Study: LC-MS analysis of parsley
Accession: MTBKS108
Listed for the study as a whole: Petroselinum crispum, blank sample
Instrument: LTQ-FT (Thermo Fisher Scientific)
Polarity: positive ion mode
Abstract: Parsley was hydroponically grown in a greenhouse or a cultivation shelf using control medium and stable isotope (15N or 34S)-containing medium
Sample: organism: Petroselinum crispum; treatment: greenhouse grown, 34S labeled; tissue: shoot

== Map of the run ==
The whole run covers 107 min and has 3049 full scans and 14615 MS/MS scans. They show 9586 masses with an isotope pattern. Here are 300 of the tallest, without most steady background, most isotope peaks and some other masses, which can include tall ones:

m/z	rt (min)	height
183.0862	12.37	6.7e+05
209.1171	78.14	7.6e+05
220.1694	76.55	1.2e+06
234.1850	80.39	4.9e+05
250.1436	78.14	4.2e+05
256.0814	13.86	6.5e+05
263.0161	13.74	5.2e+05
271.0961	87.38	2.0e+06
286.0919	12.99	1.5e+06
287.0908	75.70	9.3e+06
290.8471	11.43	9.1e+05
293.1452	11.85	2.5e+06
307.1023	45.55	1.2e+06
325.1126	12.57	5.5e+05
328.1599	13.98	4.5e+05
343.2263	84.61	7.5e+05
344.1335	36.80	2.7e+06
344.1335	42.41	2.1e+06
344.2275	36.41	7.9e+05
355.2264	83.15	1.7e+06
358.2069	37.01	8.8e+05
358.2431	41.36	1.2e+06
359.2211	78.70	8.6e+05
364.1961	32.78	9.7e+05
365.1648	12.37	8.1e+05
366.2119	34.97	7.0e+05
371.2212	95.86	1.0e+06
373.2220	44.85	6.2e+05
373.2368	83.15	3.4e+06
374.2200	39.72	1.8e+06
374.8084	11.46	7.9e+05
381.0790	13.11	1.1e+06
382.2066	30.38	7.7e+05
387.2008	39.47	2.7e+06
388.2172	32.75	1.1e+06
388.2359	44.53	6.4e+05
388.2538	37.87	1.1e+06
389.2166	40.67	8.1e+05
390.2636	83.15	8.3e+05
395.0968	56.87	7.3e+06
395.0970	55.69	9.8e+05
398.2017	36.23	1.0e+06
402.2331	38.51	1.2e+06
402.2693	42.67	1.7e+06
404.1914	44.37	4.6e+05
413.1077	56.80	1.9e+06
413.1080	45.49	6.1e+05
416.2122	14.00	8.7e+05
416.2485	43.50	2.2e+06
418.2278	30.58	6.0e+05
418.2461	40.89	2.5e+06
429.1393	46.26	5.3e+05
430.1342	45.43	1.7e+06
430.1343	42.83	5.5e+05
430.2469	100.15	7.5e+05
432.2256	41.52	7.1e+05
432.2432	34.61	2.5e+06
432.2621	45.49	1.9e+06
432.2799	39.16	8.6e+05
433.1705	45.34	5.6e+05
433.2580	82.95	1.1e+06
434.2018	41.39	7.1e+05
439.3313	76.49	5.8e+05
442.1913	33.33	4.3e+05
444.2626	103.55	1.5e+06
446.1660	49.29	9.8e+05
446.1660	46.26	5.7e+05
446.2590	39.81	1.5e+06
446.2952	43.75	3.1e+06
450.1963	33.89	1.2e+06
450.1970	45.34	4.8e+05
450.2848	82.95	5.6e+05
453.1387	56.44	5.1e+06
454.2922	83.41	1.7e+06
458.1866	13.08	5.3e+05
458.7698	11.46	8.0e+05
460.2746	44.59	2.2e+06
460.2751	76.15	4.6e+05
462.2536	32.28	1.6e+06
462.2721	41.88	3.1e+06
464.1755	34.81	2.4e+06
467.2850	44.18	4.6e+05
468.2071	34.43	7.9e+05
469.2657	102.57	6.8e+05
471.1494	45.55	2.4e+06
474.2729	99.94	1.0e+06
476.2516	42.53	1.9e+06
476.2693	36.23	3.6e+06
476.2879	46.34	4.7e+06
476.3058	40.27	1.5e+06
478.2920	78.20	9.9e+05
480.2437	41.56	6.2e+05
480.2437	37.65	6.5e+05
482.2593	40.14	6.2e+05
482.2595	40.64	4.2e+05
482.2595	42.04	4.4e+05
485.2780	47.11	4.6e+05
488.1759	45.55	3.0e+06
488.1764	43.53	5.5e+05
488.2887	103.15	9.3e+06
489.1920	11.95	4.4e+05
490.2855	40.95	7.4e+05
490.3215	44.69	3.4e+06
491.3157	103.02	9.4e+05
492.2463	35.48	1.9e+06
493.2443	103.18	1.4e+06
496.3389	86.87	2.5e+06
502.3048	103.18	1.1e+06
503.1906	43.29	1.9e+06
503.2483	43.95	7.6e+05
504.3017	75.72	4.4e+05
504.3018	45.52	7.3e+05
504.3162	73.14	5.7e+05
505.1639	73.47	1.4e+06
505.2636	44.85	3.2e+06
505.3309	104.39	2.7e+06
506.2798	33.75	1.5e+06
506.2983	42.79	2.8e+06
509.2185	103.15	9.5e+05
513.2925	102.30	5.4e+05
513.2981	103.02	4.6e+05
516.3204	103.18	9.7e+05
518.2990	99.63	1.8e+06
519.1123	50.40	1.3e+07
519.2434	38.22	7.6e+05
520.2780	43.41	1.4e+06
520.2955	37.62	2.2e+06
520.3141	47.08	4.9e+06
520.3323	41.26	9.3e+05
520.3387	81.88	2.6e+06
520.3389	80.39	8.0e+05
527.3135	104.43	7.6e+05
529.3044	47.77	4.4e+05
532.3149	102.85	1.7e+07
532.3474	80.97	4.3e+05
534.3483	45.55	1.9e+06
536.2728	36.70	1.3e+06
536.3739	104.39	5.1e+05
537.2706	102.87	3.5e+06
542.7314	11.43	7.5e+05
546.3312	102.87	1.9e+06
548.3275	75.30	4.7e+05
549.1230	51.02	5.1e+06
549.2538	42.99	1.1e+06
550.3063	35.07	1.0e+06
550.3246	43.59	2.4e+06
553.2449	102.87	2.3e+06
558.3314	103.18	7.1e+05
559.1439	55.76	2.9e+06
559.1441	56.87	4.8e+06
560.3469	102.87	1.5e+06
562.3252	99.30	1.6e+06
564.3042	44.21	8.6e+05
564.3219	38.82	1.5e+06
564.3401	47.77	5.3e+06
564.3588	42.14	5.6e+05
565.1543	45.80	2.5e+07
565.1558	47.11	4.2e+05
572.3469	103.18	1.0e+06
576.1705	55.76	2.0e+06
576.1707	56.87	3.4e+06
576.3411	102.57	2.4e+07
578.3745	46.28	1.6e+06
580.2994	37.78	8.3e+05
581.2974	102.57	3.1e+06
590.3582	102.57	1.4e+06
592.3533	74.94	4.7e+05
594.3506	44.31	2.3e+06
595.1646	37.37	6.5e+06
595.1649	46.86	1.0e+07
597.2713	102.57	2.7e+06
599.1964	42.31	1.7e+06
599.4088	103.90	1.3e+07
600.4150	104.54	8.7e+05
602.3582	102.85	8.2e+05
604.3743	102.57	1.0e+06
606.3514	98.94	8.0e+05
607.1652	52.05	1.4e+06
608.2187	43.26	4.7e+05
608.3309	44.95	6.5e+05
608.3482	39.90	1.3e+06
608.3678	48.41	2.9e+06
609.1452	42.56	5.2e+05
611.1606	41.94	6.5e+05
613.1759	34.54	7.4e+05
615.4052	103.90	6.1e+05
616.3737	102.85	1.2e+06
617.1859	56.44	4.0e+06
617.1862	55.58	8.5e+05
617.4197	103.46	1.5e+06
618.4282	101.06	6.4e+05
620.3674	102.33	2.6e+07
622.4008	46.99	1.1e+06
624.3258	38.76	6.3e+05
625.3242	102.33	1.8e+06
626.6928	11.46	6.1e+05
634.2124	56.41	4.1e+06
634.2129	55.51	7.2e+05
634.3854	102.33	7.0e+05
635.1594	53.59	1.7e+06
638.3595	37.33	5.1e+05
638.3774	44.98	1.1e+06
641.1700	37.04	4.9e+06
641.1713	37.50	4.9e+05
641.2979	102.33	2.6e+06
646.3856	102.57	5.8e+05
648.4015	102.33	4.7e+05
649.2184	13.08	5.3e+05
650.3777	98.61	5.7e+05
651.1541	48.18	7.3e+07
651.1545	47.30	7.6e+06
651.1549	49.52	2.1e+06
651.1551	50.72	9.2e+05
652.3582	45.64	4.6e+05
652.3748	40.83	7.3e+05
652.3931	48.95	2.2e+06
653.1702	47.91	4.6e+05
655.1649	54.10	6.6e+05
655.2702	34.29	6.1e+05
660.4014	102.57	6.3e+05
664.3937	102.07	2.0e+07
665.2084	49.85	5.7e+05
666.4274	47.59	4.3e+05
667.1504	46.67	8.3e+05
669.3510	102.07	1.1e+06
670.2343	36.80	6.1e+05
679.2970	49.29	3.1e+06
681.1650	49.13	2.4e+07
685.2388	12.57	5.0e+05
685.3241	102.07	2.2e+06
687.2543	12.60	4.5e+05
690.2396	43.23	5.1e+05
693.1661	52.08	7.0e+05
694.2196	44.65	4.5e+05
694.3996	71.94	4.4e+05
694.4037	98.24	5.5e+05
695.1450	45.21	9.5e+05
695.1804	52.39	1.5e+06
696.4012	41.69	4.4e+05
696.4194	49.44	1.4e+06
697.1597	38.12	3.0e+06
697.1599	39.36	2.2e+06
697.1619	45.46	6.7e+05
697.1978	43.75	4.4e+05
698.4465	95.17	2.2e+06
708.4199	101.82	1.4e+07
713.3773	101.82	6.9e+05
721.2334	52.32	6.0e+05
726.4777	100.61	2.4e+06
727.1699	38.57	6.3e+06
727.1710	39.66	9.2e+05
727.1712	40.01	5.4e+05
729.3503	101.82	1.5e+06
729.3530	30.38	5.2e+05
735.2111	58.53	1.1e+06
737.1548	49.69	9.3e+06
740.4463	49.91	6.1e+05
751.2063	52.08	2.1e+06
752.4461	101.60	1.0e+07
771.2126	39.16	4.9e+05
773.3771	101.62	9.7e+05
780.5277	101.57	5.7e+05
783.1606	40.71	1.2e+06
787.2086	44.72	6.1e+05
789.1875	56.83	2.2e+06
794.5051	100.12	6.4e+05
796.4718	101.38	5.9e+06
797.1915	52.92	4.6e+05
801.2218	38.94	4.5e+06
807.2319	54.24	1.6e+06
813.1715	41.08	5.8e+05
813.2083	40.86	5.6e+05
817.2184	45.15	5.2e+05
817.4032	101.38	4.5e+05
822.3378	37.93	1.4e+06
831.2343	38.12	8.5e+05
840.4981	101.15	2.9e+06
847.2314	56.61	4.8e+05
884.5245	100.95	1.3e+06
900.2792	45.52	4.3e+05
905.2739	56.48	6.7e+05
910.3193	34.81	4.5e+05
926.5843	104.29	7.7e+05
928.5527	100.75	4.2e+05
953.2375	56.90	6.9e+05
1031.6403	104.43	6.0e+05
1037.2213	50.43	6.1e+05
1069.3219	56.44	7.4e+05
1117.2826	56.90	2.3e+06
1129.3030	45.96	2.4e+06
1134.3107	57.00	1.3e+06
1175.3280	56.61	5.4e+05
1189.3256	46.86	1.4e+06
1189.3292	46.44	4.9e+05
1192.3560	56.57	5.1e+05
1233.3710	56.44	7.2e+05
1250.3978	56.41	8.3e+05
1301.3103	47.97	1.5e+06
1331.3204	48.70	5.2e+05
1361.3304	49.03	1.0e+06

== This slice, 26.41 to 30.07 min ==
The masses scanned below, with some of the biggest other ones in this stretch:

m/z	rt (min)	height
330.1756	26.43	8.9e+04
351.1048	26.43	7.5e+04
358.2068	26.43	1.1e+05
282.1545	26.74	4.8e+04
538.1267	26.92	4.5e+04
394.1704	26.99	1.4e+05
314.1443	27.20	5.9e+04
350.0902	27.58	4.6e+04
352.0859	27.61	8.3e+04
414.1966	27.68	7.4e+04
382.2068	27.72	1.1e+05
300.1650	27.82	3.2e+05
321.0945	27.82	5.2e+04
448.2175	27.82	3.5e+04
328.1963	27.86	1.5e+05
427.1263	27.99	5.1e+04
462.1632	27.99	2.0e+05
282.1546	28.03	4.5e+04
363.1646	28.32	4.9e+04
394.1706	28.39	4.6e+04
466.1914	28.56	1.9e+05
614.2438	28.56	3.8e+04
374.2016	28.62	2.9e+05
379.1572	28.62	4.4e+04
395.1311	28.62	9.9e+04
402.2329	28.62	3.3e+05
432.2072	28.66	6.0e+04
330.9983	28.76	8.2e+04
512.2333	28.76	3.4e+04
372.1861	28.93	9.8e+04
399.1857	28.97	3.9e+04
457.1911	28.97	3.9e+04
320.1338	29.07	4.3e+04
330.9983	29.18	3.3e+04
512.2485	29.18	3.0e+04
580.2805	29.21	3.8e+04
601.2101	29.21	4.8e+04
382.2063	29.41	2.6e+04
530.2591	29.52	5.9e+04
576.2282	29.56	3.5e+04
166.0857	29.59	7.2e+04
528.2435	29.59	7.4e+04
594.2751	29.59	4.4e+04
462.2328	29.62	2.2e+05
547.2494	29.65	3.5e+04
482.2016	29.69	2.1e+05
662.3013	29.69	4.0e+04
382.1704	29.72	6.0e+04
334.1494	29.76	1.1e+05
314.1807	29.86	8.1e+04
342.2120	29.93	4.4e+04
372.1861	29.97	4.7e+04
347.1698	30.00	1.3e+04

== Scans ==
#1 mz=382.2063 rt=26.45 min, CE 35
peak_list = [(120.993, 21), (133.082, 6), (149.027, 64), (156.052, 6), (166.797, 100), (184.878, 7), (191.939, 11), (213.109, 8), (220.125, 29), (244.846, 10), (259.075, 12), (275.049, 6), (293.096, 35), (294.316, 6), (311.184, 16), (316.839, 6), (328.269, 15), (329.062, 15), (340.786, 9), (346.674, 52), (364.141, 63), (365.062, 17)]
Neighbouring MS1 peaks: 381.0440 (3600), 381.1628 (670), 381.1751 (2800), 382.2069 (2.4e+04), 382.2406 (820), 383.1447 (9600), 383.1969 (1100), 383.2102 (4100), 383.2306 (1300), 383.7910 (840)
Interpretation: Best ion formula, uncertain: C16H32NO9+. This scan alone may not settle the call. Much of the strong signal is not assigned to this ion.

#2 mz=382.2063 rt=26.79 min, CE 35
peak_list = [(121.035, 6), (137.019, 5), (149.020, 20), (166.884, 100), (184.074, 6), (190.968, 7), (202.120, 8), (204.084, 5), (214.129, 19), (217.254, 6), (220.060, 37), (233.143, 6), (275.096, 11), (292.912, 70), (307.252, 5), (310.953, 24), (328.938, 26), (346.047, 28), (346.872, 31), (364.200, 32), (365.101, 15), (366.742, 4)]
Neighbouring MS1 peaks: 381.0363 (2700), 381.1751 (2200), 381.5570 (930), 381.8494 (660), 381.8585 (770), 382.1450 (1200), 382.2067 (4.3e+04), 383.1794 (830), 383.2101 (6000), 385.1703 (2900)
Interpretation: Best ion formula, uncertain: C16H32NO9+. This scan alone may not settle the call. Much of the strong signal is not assigned to this ion.

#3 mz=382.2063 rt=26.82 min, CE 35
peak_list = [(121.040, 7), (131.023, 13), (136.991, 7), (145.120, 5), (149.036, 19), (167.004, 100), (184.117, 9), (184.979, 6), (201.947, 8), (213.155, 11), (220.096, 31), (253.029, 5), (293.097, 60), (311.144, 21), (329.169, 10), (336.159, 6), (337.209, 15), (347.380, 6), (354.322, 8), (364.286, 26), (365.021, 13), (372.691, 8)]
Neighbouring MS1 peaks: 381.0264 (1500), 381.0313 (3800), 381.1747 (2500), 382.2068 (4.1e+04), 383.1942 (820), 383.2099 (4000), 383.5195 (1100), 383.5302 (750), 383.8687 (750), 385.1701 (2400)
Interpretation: Best ion formula, uncertain: C16H32NO9+. This scan alone may not settle the call. Much of the strong signal is not assigned to this ion.

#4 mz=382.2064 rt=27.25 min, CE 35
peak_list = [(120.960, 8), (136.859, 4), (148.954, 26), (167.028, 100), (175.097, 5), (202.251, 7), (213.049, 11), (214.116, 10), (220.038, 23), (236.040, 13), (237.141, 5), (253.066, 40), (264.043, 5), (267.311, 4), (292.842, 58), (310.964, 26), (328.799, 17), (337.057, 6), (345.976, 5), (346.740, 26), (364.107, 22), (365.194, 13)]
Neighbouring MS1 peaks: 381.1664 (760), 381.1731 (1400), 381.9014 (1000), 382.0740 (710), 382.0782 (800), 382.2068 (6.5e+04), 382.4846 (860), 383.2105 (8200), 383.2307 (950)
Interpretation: Composition C16H32NO9+; not identified further. This scan alone may not settle the call. Much of the strong signal is not assigned to this ion.

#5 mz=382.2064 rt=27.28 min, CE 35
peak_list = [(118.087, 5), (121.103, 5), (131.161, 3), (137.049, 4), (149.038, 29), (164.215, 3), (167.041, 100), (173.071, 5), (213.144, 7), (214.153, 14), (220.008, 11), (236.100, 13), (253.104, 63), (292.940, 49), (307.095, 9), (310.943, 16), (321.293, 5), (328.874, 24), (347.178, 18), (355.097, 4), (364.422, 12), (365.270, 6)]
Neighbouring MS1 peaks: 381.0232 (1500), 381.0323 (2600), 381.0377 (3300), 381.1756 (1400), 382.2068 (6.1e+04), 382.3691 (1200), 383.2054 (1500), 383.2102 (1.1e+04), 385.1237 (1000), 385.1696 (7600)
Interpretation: Composition C16H32NO9+; not identified further. This scan alone may not settle the call. Much of the strong signal is not assigned to this ion.

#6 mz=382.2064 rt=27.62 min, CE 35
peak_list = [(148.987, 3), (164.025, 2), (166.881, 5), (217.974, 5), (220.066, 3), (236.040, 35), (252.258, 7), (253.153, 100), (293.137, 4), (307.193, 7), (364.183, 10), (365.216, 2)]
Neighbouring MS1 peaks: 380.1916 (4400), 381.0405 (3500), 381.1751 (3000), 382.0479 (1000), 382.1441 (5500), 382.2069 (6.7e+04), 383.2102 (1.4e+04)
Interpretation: Composition C16H32NO9+; not identified further. This scan alone may not settle the call.

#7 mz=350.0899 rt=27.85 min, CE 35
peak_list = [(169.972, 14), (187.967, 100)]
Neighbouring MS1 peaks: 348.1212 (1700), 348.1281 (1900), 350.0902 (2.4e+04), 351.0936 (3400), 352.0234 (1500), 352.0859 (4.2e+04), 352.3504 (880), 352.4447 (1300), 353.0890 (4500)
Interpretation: Best ion formula, uncertain: C13H20NO8S+. This scan alone may not settle the call. Much of the strong signal is not assigned to this ion.

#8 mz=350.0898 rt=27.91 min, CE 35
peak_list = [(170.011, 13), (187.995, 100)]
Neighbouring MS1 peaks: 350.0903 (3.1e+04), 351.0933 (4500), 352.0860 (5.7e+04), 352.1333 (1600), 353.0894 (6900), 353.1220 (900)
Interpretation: Best ion formula, uncertain: C13H20NO8S+. This scan alone may not settle the call.
Assigned peaks: 187.995: C6H4O7+•

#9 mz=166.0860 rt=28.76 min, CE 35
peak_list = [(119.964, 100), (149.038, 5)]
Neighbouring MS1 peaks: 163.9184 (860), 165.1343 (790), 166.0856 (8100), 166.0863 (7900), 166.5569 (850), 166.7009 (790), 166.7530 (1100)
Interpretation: Best ion formula, uncertain: C9H12NO2+. This scan alone may not settle the call. Much of the strong signal is not assigned to this ion. The spectrum may be mixed.

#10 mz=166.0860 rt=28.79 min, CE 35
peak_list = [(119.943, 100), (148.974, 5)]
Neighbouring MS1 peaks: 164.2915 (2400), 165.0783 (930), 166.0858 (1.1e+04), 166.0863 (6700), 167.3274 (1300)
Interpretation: Best ion formula, uncertain: C9H12NO2+. This scan alone may not settle the call. Much of the strong signal is not assigned to this ion.

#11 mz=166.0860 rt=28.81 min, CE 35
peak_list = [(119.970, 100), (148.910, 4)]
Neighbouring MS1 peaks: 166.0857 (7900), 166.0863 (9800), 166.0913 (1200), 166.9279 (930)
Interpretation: Best ion formula, uncertain: C9H12NO2+. Much of the strong signal is not assigned to this ion. The spectrum may be mixed.

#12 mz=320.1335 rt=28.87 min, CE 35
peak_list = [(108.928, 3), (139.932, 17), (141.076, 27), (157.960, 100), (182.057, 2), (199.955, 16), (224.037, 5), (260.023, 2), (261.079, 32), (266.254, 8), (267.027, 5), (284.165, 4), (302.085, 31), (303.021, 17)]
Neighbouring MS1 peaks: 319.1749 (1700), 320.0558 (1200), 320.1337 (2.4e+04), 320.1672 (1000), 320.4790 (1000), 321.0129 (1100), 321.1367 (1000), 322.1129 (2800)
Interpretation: Best ion formula, uncertain: C13H22NO8+. This scan alone may not settle the call. Much of the strong signal is not assigned to this ion.

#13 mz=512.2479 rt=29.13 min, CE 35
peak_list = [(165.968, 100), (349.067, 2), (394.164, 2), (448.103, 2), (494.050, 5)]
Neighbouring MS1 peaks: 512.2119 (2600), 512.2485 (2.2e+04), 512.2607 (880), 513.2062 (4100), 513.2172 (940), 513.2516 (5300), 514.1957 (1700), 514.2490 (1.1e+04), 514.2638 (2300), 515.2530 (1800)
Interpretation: Unassigned.

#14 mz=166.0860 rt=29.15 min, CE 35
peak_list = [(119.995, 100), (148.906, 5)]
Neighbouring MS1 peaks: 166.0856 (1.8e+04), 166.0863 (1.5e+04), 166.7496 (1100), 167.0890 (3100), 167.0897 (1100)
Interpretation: Best ion formula, uncertain: C9H12NO2+. This scan alone may not settle the call. Much of the strong signal is not assigned to this ion. The spectrum may be mixed.

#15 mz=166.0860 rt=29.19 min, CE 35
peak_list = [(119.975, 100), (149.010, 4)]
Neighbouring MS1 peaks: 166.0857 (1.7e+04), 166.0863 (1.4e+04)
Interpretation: Best ion formula, uncertain: C9H12NO2+. Much of the strong signal is not assigned to this ion.

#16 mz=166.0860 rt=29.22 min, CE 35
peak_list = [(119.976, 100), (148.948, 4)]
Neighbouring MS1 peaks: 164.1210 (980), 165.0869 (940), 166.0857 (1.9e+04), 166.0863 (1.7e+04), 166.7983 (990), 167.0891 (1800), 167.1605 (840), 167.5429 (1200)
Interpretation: Best ion formula, uncertain: C9H12NO2+. This scan alone may not settle the call. Much of the strong signal is not assigned to this ion.

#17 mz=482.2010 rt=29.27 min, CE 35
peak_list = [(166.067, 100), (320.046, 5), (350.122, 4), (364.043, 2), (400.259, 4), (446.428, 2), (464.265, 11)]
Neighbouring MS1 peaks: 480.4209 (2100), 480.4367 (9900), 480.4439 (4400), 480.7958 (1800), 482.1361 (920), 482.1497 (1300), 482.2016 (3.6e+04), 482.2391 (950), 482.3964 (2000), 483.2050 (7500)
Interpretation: Tentative formulas, best first: C19H38N3O5P2S+ 0.17.

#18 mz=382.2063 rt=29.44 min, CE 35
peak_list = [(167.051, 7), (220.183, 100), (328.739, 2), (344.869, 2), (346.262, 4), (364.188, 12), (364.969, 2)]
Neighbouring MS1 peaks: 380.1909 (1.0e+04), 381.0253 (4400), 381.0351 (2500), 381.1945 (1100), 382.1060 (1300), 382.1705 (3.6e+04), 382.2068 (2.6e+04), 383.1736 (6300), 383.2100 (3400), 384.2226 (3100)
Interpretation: Tentative formulas, best first: C16H32NO9+ 0.21. The spectrum may be mixed.

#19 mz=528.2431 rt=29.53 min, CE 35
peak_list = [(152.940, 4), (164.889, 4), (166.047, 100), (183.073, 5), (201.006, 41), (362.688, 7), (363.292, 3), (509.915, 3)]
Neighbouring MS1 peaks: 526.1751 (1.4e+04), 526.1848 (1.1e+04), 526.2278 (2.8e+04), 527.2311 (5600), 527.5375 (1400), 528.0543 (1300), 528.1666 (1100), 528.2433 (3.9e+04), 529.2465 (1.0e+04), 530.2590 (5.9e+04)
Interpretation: Tentative formulas, best first: C25H38NO11+ 0.43.

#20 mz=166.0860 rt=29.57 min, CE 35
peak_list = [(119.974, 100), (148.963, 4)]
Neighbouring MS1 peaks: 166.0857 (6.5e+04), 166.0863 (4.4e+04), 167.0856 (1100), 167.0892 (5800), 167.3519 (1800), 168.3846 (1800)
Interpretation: Best ion formula, uncertain: C9H12NO2+. Much of the strong signal is not assigned to this ion.

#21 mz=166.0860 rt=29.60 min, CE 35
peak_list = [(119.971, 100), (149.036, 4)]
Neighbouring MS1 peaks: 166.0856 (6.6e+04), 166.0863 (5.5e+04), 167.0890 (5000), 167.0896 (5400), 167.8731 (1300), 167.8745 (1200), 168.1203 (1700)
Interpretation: Composition C9H12NO2+; not identified further. This scan alone may not settle the call. Much of the strong signal is not assigned to this ion.

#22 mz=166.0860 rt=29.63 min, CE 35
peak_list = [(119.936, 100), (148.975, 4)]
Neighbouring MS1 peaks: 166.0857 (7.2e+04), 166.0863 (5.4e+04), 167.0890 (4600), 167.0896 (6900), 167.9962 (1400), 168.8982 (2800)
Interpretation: Composition C9H12NO2+; not identified further. This scan alone may not settle the call. Much of the strong signal is not assigned to this ion.

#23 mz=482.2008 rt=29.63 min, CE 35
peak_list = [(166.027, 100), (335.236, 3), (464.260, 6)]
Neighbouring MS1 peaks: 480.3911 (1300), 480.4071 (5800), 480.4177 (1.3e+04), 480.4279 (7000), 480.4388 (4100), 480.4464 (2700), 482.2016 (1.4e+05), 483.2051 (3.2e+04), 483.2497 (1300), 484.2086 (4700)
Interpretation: Tentative formulas, best first: C27H32NO5S+ 0.10.

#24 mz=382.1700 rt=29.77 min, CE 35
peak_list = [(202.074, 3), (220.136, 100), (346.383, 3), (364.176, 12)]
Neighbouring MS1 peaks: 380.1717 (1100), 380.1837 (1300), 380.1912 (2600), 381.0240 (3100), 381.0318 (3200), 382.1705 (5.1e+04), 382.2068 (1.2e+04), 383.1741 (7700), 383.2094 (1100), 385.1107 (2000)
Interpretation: Tentative formulas, best first: C18H29N3O2PS+ 0.21.

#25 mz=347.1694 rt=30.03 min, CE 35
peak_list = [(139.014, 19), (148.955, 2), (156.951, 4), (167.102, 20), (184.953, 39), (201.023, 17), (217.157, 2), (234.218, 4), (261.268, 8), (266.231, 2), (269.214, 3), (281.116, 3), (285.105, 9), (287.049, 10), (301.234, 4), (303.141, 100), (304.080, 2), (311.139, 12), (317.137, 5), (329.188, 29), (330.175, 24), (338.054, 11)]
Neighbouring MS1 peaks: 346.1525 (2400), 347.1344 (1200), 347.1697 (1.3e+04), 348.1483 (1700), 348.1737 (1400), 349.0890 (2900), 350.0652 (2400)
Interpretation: Best ion formula, uncertain: C16H27O8+. This scan alone may not settle the call. Much of the strong signal is not assigned to this ion.

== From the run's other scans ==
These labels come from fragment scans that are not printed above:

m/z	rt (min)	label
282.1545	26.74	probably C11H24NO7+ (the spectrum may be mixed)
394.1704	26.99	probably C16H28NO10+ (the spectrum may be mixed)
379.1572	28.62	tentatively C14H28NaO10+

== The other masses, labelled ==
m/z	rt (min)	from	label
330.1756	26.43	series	probably an ethoxylated polymer, one of a series 44.026 Da apart in neutral mass
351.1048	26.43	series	probably an ethoxylated polymer, one of a series 44.026 Da apart in neutral mass
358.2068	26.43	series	probably an ethoxylated polymer, one of a series 44.026 Da apart in neutral mass
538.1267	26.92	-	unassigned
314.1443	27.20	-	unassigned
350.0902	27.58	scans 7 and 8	tentatively C13H20NO8S+ (the spectrum may be mixed)
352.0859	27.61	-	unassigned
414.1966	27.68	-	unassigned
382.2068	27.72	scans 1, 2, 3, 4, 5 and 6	tentatively C16H32NO9+ (the spectrum may be mixed)
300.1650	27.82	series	probably an ethoxylated polymer, one of a series 44.026 Da apart in neutral mass
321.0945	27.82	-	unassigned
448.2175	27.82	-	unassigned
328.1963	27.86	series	probably an ethoxylated polymer, one of a series 44.026 Da apart in neutral mass
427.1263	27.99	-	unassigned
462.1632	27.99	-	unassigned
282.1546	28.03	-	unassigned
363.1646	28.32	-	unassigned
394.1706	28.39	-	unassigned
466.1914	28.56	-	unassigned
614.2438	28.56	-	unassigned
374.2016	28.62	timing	probably [M+NH4]+ of the molecule that gives 379.1572 (tentatively C14H28O10)
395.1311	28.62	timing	probably [M+K]+ of the molecule that gives 379.1572 (tentatively C14H28O10)
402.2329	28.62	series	probably an ethoxylated polymer, one of a series 44.026 Da apart in neutral mass
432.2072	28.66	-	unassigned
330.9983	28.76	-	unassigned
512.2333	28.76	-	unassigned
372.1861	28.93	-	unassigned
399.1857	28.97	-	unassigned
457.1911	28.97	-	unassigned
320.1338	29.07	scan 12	tentatively C13H22NO8+ (the spectrum may be mixed)
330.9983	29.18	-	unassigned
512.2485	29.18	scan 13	unassigned
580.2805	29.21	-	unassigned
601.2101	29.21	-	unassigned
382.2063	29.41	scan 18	unassigned
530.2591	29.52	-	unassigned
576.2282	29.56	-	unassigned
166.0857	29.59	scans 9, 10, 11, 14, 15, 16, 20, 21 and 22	tentatively C9H12NO2+ (the spectrum may be mixed)
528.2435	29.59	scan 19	unassigned
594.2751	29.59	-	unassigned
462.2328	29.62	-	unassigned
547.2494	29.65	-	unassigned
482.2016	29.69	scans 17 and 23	unassigned
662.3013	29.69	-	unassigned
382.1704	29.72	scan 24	unassigned
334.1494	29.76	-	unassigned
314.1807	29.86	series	probably an ethoxylated polymer, one of a series 44.026 Da apart in neutral mass
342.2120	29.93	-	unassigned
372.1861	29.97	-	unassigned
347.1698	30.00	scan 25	tentatively C16H27O8+ (the spectrum may be mixed)

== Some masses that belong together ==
- At 28.62 min, 3 masses probably come from one molecule, C14H28O10: 379.1572 [M+Na]+, 374.2016 [M+NH4]+ and 395.1311 [M+K]+.